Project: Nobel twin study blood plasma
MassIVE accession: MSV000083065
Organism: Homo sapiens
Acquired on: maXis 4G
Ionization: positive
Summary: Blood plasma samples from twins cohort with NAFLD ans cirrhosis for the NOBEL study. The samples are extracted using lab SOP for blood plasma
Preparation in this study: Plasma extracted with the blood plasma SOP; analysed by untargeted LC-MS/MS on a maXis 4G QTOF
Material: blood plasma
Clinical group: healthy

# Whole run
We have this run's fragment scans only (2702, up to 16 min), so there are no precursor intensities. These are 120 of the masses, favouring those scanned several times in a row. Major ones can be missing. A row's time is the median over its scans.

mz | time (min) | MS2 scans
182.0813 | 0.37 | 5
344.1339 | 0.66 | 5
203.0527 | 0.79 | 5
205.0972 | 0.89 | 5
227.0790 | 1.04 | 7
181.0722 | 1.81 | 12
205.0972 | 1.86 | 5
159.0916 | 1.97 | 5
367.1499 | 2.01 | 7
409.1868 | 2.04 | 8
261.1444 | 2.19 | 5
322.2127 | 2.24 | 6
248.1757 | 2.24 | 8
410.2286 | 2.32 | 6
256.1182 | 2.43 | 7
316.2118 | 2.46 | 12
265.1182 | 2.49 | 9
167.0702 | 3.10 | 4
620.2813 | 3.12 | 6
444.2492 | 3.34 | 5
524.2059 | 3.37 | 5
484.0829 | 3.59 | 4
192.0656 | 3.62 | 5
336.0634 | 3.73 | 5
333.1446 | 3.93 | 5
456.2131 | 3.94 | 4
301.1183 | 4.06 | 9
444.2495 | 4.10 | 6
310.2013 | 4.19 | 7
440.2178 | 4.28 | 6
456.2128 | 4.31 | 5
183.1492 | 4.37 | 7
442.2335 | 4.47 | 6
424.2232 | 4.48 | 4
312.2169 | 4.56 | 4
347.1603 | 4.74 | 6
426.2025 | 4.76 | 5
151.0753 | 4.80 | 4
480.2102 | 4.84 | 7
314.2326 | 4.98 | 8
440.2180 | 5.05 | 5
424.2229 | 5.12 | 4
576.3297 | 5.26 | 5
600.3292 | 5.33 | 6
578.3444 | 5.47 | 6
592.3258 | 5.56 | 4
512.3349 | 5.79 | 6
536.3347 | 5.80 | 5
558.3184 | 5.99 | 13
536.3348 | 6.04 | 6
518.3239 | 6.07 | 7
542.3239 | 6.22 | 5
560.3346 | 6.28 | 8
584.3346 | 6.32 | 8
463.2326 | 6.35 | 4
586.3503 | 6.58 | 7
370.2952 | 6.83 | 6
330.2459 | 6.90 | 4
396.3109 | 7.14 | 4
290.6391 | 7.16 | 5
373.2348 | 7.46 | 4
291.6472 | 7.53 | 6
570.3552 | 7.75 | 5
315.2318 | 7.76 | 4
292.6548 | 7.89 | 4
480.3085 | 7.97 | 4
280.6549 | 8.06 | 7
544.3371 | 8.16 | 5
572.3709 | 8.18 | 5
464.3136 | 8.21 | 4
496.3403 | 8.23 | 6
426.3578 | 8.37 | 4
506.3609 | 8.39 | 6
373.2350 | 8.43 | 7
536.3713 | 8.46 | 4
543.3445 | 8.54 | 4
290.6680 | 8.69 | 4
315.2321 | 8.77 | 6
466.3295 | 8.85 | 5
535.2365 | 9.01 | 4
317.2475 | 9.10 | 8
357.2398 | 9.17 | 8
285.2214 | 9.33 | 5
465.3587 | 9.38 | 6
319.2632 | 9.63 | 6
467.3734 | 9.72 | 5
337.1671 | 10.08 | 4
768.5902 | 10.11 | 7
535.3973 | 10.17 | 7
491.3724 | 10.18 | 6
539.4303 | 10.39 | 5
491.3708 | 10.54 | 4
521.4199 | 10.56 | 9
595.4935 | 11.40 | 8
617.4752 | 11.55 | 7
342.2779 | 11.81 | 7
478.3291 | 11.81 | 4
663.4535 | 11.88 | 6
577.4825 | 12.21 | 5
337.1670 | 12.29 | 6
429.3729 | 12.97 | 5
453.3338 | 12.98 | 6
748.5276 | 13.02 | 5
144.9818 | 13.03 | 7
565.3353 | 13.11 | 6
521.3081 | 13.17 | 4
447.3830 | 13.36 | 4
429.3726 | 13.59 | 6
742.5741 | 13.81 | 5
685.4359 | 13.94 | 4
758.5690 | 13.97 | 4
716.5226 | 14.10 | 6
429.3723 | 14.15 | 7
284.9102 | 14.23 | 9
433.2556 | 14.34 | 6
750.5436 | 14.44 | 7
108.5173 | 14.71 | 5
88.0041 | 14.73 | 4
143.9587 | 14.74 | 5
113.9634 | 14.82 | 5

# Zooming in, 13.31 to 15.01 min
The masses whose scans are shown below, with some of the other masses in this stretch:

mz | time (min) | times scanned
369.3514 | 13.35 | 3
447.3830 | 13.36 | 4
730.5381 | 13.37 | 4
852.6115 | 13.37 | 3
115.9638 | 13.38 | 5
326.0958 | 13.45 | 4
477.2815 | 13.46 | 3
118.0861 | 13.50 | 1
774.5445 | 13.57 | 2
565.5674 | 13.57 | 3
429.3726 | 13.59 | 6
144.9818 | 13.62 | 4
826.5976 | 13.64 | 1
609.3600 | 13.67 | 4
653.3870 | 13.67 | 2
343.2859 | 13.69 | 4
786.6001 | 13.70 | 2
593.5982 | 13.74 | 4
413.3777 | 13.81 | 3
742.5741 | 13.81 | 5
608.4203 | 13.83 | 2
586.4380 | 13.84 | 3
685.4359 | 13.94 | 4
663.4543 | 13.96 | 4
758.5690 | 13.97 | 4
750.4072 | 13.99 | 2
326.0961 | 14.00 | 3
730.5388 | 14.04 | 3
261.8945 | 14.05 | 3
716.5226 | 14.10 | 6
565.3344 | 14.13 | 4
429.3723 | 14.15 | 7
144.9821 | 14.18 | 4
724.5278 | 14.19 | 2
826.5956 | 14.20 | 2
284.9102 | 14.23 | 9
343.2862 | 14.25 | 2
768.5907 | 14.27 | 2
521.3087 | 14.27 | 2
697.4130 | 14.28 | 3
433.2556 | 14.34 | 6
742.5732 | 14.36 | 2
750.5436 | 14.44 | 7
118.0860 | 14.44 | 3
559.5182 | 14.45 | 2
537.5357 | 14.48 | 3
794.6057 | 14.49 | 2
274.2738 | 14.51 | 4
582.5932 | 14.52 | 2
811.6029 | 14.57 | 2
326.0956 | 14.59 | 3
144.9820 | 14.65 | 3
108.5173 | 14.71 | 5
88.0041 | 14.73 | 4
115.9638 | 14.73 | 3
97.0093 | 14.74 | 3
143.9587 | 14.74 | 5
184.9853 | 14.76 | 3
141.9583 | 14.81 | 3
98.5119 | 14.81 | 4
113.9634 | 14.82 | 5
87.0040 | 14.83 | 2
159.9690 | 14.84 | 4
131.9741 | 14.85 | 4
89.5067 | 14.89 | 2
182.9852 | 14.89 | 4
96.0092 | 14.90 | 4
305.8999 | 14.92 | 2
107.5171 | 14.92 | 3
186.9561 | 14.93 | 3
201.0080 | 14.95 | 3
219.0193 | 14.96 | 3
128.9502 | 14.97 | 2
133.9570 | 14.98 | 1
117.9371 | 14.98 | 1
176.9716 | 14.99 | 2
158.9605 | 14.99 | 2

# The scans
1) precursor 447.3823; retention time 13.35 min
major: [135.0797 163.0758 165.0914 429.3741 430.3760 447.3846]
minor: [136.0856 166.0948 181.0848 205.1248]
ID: Composition C29H51O3+; not identified further. A better scan would help confirm this. Estimated probability 0.96.
Peaks: 135.0797: C9H11O+; 163.0758: C10H11O2+; 165.0914: C10H13O2+; 181.0848: C10H13O3+; 447.3846: C29H51O3+ precursor

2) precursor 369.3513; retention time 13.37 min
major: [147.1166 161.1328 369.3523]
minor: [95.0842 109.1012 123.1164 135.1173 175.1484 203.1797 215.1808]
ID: [M+H-H2O]+ of C27H46O; best candidate, uncertain: Cholesterol, CC(C)CCCC(C)C1CCC2C3CC=C4CC(O)CCC4(C)C3CCC12C. Estimated probability 0.60.
Candidates for C27H46O [M+H-H2O]+, with the chance of each: Cholesterol, CC(C)CCCC(C)C1CCC2C3CC=C4CC(O)CCC4(C)C3CCC12C (0.60); not listed (0.40)
Peaks: 109.1012: C8H13+; 123.1164: C9H15+; 135.1173: C10H15+; 147.1166: C11H15+; 161.1328: C12H17+; 175.1484: C13H19+; 203.1797: C15H23+; 369.3523: C27H45+ precursor

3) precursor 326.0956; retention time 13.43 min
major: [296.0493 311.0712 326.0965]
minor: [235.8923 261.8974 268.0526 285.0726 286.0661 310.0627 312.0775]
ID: Composition C17H16N3O2S+; not identified further. A better scan would help confirm this.

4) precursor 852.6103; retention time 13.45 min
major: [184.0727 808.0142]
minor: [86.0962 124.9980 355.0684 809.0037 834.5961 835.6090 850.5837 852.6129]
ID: Likely the lipid PC 40:5;O (C48H86NO9P, [M+H]+). Estimated probability 0.78.
Peaks: 86.0962: C5H12N+; 184.0727: C5H15NO4P+; 852.6129: C48H87NO9P+ precursor

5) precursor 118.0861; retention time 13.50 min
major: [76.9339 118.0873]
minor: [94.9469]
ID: Ion formula probably C5H12NO2+. A better scan would help confirm this.

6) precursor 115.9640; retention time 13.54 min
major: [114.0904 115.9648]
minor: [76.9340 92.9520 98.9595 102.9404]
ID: Likely inorganic or metal-containing ion. Estimated probability 0.65.

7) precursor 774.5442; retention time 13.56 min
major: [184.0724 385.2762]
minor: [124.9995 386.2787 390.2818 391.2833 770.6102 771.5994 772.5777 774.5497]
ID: Ion formula probably C45H77NO7P+. Estimated probability 0.80. Likely class: Glycerophospholipids.
Peaks: 124.9995: C2H6O4P+; 184.0724: C5H15NO4P+; 385.2762: C28H35N+•; 391.2833: C24H39O4+; 774.5497: C45H77NO7P+ precursor

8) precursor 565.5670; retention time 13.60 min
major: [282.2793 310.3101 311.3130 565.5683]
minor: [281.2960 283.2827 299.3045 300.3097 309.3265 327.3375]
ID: [M+H]+ of C36H72N2O2; probably N-[2-(hexadecanoylamino)ethyl]octadecanamide, CCCCCCCCCCCCCCCCCC(=O)NCCNC(=O)CCCCCCCCCCCCCCC or a near isomer. Estimated probability 0.73. Likely class: Fatty Acyls.
Peaks: 282.2793: C18H36NO+; 299.3045: C18H39N2O+; 309.3265: C20H41N2+; 310.3101: C20H40NO+; 565.5683: C36H73N2O2+ precursor

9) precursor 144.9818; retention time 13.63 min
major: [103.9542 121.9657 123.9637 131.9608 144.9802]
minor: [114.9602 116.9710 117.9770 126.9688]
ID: Likely inorganic or metal-containing ion. Estimated probability 0.80.

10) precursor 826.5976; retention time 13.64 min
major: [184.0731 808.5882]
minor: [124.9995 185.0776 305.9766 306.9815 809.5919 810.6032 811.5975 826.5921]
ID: A weak lead: PC 38:4;O, C46H84NO9P, [M+H]+. A better scan would help confirm this. Estimated probability 0.69.
Peaks: 124.9995: C2H6O4P+; 184.0731: C5H15NO4P+; 826.5921: C46H85NO9P+ precursor

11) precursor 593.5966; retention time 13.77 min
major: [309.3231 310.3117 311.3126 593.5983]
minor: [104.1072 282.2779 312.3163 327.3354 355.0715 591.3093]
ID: Ion formula probably C38H77N2O2+. A better scan would help confirm this.

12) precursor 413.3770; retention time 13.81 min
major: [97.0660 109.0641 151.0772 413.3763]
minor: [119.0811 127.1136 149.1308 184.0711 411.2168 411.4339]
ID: Small ions: 119.0811 C4H11N2O2+, 109.0641 C7H9O+. No confident formula. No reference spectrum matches.

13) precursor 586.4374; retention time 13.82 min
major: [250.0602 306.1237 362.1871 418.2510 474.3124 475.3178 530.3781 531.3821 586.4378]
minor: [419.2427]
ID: C36H61NO3P+; most likely C36H60NO3P as [M+H]+. No structure assigned.

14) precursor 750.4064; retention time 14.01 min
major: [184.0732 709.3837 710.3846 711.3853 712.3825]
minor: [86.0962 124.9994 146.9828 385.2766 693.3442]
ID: Small ions: 86.0962 C5H12N+. No confident formula. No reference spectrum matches.

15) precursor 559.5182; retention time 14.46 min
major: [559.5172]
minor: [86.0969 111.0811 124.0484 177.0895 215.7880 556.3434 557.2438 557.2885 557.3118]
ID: Ion formula probably C34H68N2NaO2+. This ion alone may not settle the call.

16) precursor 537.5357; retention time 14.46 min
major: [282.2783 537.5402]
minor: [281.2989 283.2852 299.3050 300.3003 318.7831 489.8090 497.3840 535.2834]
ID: C34H69N2O2+; most likely C34H68N2O2 as [M+H]+. No structure assigned. A better scan would help confirm this. Estimated probability 0.77.
Candidates for C34H68N2O2 [M+H]+, with the chance of each: N-[2-(hexadecanoylamino)ethyl]hexadecanamide, CCCCCCCCCCCCCCCC(=O)NCCNC(=O)CCCCCCCCCCCCCCC (0.25); 2-hexyl-N-[2-(2-hexyldecanoylamino)ethyl]decanamide, CCCCCCCCC(CCCCCC)C(=O)NCCNC(=O)C(CCCCCC)CCCCCCCC (0.04); not listed (0.71)
Peaks: 282.2783: C18H36NO+; 299.3050: C18H39N2O+; 537.5402: C34H69N2O2+ precursor

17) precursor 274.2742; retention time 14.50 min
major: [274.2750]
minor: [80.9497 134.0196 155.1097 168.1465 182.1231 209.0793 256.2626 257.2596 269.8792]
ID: Composition C16H36NO2+; not identified further. A better scan would help confirm this.

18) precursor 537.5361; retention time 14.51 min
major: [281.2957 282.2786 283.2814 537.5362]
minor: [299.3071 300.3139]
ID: [M+H]+ of C34H68N2O2; a weak lead is N-[2-(hexadecanoylamino)ethyl]hexadecanamide, CCCCCCCCCCCCCCCC(=O)NCCNC(=O)CCCCCCCCCCCCCCC or something close to it. Estimated probability 0.68. Likely class: Fatty Acyls.
Peaks: 282.2786: C18H36NO+; 537.5362: C34H69N2O2+ precursor

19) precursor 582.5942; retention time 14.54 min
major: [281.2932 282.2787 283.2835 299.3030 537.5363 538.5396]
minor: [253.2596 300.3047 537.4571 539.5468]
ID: [M+NH4]+ of C36H72N2O2; a weak lead is N-[2-(hexadecanoylamino)ethyl]octadecanamide, CCCCCCCCCCCCCCCCCC(=O)NCCNC(=O)CCCCCCCCCCCCCCC or something close to it.

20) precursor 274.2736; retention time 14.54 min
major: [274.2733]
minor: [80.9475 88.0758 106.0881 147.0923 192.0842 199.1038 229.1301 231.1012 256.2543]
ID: Ion formula probably C16H36NO2+.

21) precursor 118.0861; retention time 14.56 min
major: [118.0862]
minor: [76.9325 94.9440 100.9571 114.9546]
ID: Ion formula probably C5H12NO2+. A better scan would help confirm this.

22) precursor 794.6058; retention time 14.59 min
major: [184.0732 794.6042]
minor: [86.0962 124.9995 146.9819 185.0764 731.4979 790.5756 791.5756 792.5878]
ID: Ion formula probably C46H85NO7P+. Estimated probability 0.63. Likely class: Glycerophospholipids.
Peaks: 86.0962: C5H12N+; 124.9995: C2H6O4P+; 184.0732: C5H15NO4P+; 794.6042: C46H85NO7P+ precursor

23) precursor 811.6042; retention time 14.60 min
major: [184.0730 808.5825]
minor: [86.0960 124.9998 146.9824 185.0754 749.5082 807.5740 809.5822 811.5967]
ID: Likely the lipid PC 38:4 (C46H84NO8P, [M+H]+). What was isolated is the M+1 isotope of that ion. Estimated probability 0.86.

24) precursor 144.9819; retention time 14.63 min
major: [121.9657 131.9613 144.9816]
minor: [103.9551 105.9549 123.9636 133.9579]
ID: Likely inorganic or metal-containing ion. Estimated probability 0.80.

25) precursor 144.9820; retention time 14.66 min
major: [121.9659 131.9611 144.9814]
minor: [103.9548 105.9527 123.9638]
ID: Likely inorganic or metal-containing ion. Estimated probability 0.80.

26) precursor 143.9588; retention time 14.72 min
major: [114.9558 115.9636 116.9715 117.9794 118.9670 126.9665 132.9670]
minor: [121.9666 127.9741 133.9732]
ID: Likely inorganic or metal-containing ion. Estimated probability 0.80.

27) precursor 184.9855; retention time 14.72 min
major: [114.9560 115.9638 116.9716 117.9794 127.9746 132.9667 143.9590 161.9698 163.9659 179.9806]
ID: Likely inorganic or metal-containing ion. Estimated probability 0.80.

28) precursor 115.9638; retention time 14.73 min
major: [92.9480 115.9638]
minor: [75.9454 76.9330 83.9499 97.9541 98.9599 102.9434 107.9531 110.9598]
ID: Likely inorganic or metal-containing ion. Estimated probability 0.80.

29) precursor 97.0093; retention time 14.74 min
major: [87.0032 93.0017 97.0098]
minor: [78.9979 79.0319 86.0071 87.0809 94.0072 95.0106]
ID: Ion formula probably C2H3F2O2+. A better scan would help confirm this.

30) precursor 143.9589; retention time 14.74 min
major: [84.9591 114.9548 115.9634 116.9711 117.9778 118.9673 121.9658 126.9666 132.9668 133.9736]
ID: Likely inorganic or metal-containing ion. Estimated probability 0.80.

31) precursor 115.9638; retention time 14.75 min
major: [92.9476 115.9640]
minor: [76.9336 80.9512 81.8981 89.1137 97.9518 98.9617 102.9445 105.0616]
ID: Likely inorganic or metal-containing ion. Estimated probability 0.80.

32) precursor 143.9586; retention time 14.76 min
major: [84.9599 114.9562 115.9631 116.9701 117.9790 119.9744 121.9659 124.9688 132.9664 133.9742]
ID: Likely inorganic or metal-containing ion. Estimated probability 0.80.

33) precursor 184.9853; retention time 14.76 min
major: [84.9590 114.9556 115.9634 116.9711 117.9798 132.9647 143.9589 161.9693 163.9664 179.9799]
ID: Likely inorganic or metal-containing ion. Estimated probability 0.80.

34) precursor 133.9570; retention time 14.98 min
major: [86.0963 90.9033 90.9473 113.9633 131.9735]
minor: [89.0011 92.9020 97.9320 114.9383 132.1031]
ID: Likely inorganic or metal-containing ion. Estimated probability 0.65.

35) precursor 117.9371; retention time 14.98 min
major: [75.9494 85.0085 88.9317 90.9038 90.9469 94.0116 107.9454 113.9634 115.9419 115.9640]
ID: Likely inorganic or metal-containing ion. Estimated probability 0.65.

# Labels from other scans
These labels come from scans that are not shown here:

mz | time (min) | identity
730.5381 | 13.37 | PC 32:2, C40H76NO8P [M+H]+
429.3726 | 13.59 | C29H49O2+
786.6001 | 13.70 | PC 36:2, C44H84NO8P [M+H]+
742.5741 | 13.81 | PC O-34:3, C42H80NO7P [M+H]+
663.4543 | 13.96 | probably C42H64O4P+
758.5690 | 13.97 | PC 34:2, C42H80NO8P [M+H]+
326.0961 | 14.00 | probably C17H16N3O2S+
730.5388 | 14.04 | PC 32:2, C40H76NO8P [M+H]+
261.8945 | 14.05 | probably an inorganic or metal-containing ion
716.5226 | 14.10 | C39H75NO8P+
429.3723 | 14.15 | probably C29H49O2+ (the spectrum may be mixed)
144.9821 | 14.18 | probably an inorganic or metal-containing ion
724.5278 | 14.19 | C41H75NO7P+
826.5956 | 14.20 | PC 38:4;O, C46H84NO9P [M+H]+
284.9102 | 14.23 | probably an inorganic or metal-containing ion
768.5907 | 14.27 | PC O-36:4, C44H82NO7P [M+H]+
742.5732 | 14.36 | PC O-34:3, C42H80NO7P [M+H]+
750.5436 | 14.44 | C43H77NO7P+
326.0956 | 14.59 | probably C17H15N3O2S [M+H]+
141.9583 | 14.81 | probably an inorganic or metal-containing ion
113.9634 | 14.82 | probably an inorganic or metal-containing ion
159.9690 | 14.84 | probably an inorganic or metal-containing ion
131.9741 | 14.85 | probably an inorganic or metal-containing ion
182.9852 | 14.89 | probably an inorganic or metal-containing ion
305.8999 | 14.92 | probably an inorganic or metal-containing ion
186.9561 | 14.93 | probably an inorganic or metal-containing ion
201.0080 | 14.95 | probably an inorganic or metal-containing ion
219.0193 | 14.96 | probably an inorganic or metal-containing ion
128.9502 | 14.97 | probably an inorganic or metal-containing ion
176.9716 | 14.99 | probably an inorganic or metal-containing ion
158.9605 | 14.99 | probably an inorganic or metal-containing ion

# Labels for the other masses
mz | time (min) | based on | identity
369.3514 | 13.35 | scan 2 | tentatively Cholesterol, C27H46O [M+H-H2O]+
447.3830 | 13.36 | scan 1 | probably C29H51O3+
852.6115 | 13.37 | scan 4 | likely PC 40:5;O, C48H86NO9P [M+H]+
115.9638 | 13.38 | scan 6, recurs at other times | probably an inorganic or metal-containing ion (perhaps background, or a peak's tail)
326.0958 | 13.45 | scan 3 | probably C17H16N3O2S+
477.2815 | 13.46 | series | likely an ethoxylated polymer, one of a series with steps of C2H4O
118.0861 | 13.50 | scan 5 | tentatively C5H12NO2+
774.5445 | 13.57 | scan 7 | tentatively C45H77NO7P+
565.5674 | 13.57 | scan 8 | likely N-[2-(hexadecanoylamino)ethyl]octadecanamide or an isomer, C36H72N2O2 [M+H]+, usually a lab contaminant
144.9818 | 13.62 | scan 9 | probably an inorganic or metal-containing ion
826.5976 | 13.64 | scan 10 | tentatively PC 38:4;O, C46H84NO9P [M+H]+
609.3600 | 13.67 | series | likely an ethoxylated polymer, one of a series with steps of C2H4O
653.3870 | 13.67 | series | likely an ethoxylated polymer, one of a series with steps of C2H4O
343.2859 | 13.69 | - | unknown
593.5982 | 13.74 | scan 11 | tentatively C38H77N2O2+
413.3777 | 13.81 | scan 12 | unknown
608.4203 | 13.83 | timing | probably [M+Na]+ of the molecule that gives 586.4380 (C36H60NO3P)
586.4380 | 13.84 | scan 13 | probably C36H60NO3P [M+H]+
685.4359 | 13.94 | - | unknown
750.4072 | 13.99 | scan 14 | unknown
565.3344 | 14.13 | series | likely an ethoxylated polymer, one of a series with steps of C2H4O
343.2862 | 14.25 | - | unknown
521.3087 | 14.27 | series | likely an ethoxylated polymer, one of a series with steps of C2H4O
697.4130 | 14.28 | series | likely an ethoxylated polymer, one of a series with steps of C2H4O
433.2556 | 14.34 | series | likely an ethoxylated polymer, one of a series with steps of C2H4O
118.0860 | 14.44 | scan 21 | tentatively C5H12NO2+
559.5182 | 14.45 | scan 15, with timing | probably [M+Na]+ of the molecule that gives 537.5357 (tentatively N-[2-(hexadecanoylamino)ethyl]hexadecanamide or an isomer), usually a lab contaminant
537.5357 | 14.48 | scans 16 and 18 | tentatively N-[2-(hexadecanoylamino)ethyl]hexadecanamide or an isomer, C34H68N2O2 [M+H]+, usually a lab contaminant
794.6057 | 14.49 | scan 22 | tentatively C46H85NO7P+
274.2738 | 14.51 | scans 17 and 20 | probably C16H36NO2+
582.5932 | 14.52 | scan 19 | tentatively N-[2-(hexadecanoylamino)ethyl]octadecanamide or an isomer, C36H72N2O2 [M+NH4]+, usually a lab contaminant
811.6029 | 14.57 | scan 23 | perhaps an isotope peak of C46H85NO8P+
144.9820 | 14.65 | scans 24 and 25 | probably an inorganic or metal-containing ion
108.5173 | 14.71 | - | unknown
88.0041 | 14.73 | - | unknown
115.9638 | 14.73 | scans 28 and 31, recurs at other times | probably an inorganic or metal-containing ion (perhaps background, or a peak's tail)
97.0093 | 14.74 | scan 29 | tentatively C2H3F2O2+
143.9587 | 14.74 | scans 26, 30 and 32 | probably an inorganic or metal-containing ion
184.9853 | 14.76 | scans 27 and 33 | probably an inorganic or metal-containing ion
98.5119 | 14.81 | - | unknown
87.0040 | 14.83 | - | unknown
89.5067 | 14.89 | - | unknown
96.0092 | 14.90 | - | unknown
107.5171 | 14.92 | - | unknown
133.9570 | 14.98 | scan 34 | probably an inorganic or metal-containing ion
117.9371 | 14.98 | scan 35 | probably an inorganic or metal-containing ion

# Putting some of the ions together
- At 13.84 min, 2 masses probably come from one molecule, C36H60NO3P: 586.4380 [M+H]+ and 608.4203 [M+Na]+.
- At 14.48 min, 2 masses probably come from one molecule, tentatively N-[2-(hexadecanoylamino)ethyl]hexadecanamide or an isomer (C34H68N2O2), usually a lab contaminant: 537.5357 [M+H]+ and 559.5182 [M+Na]+.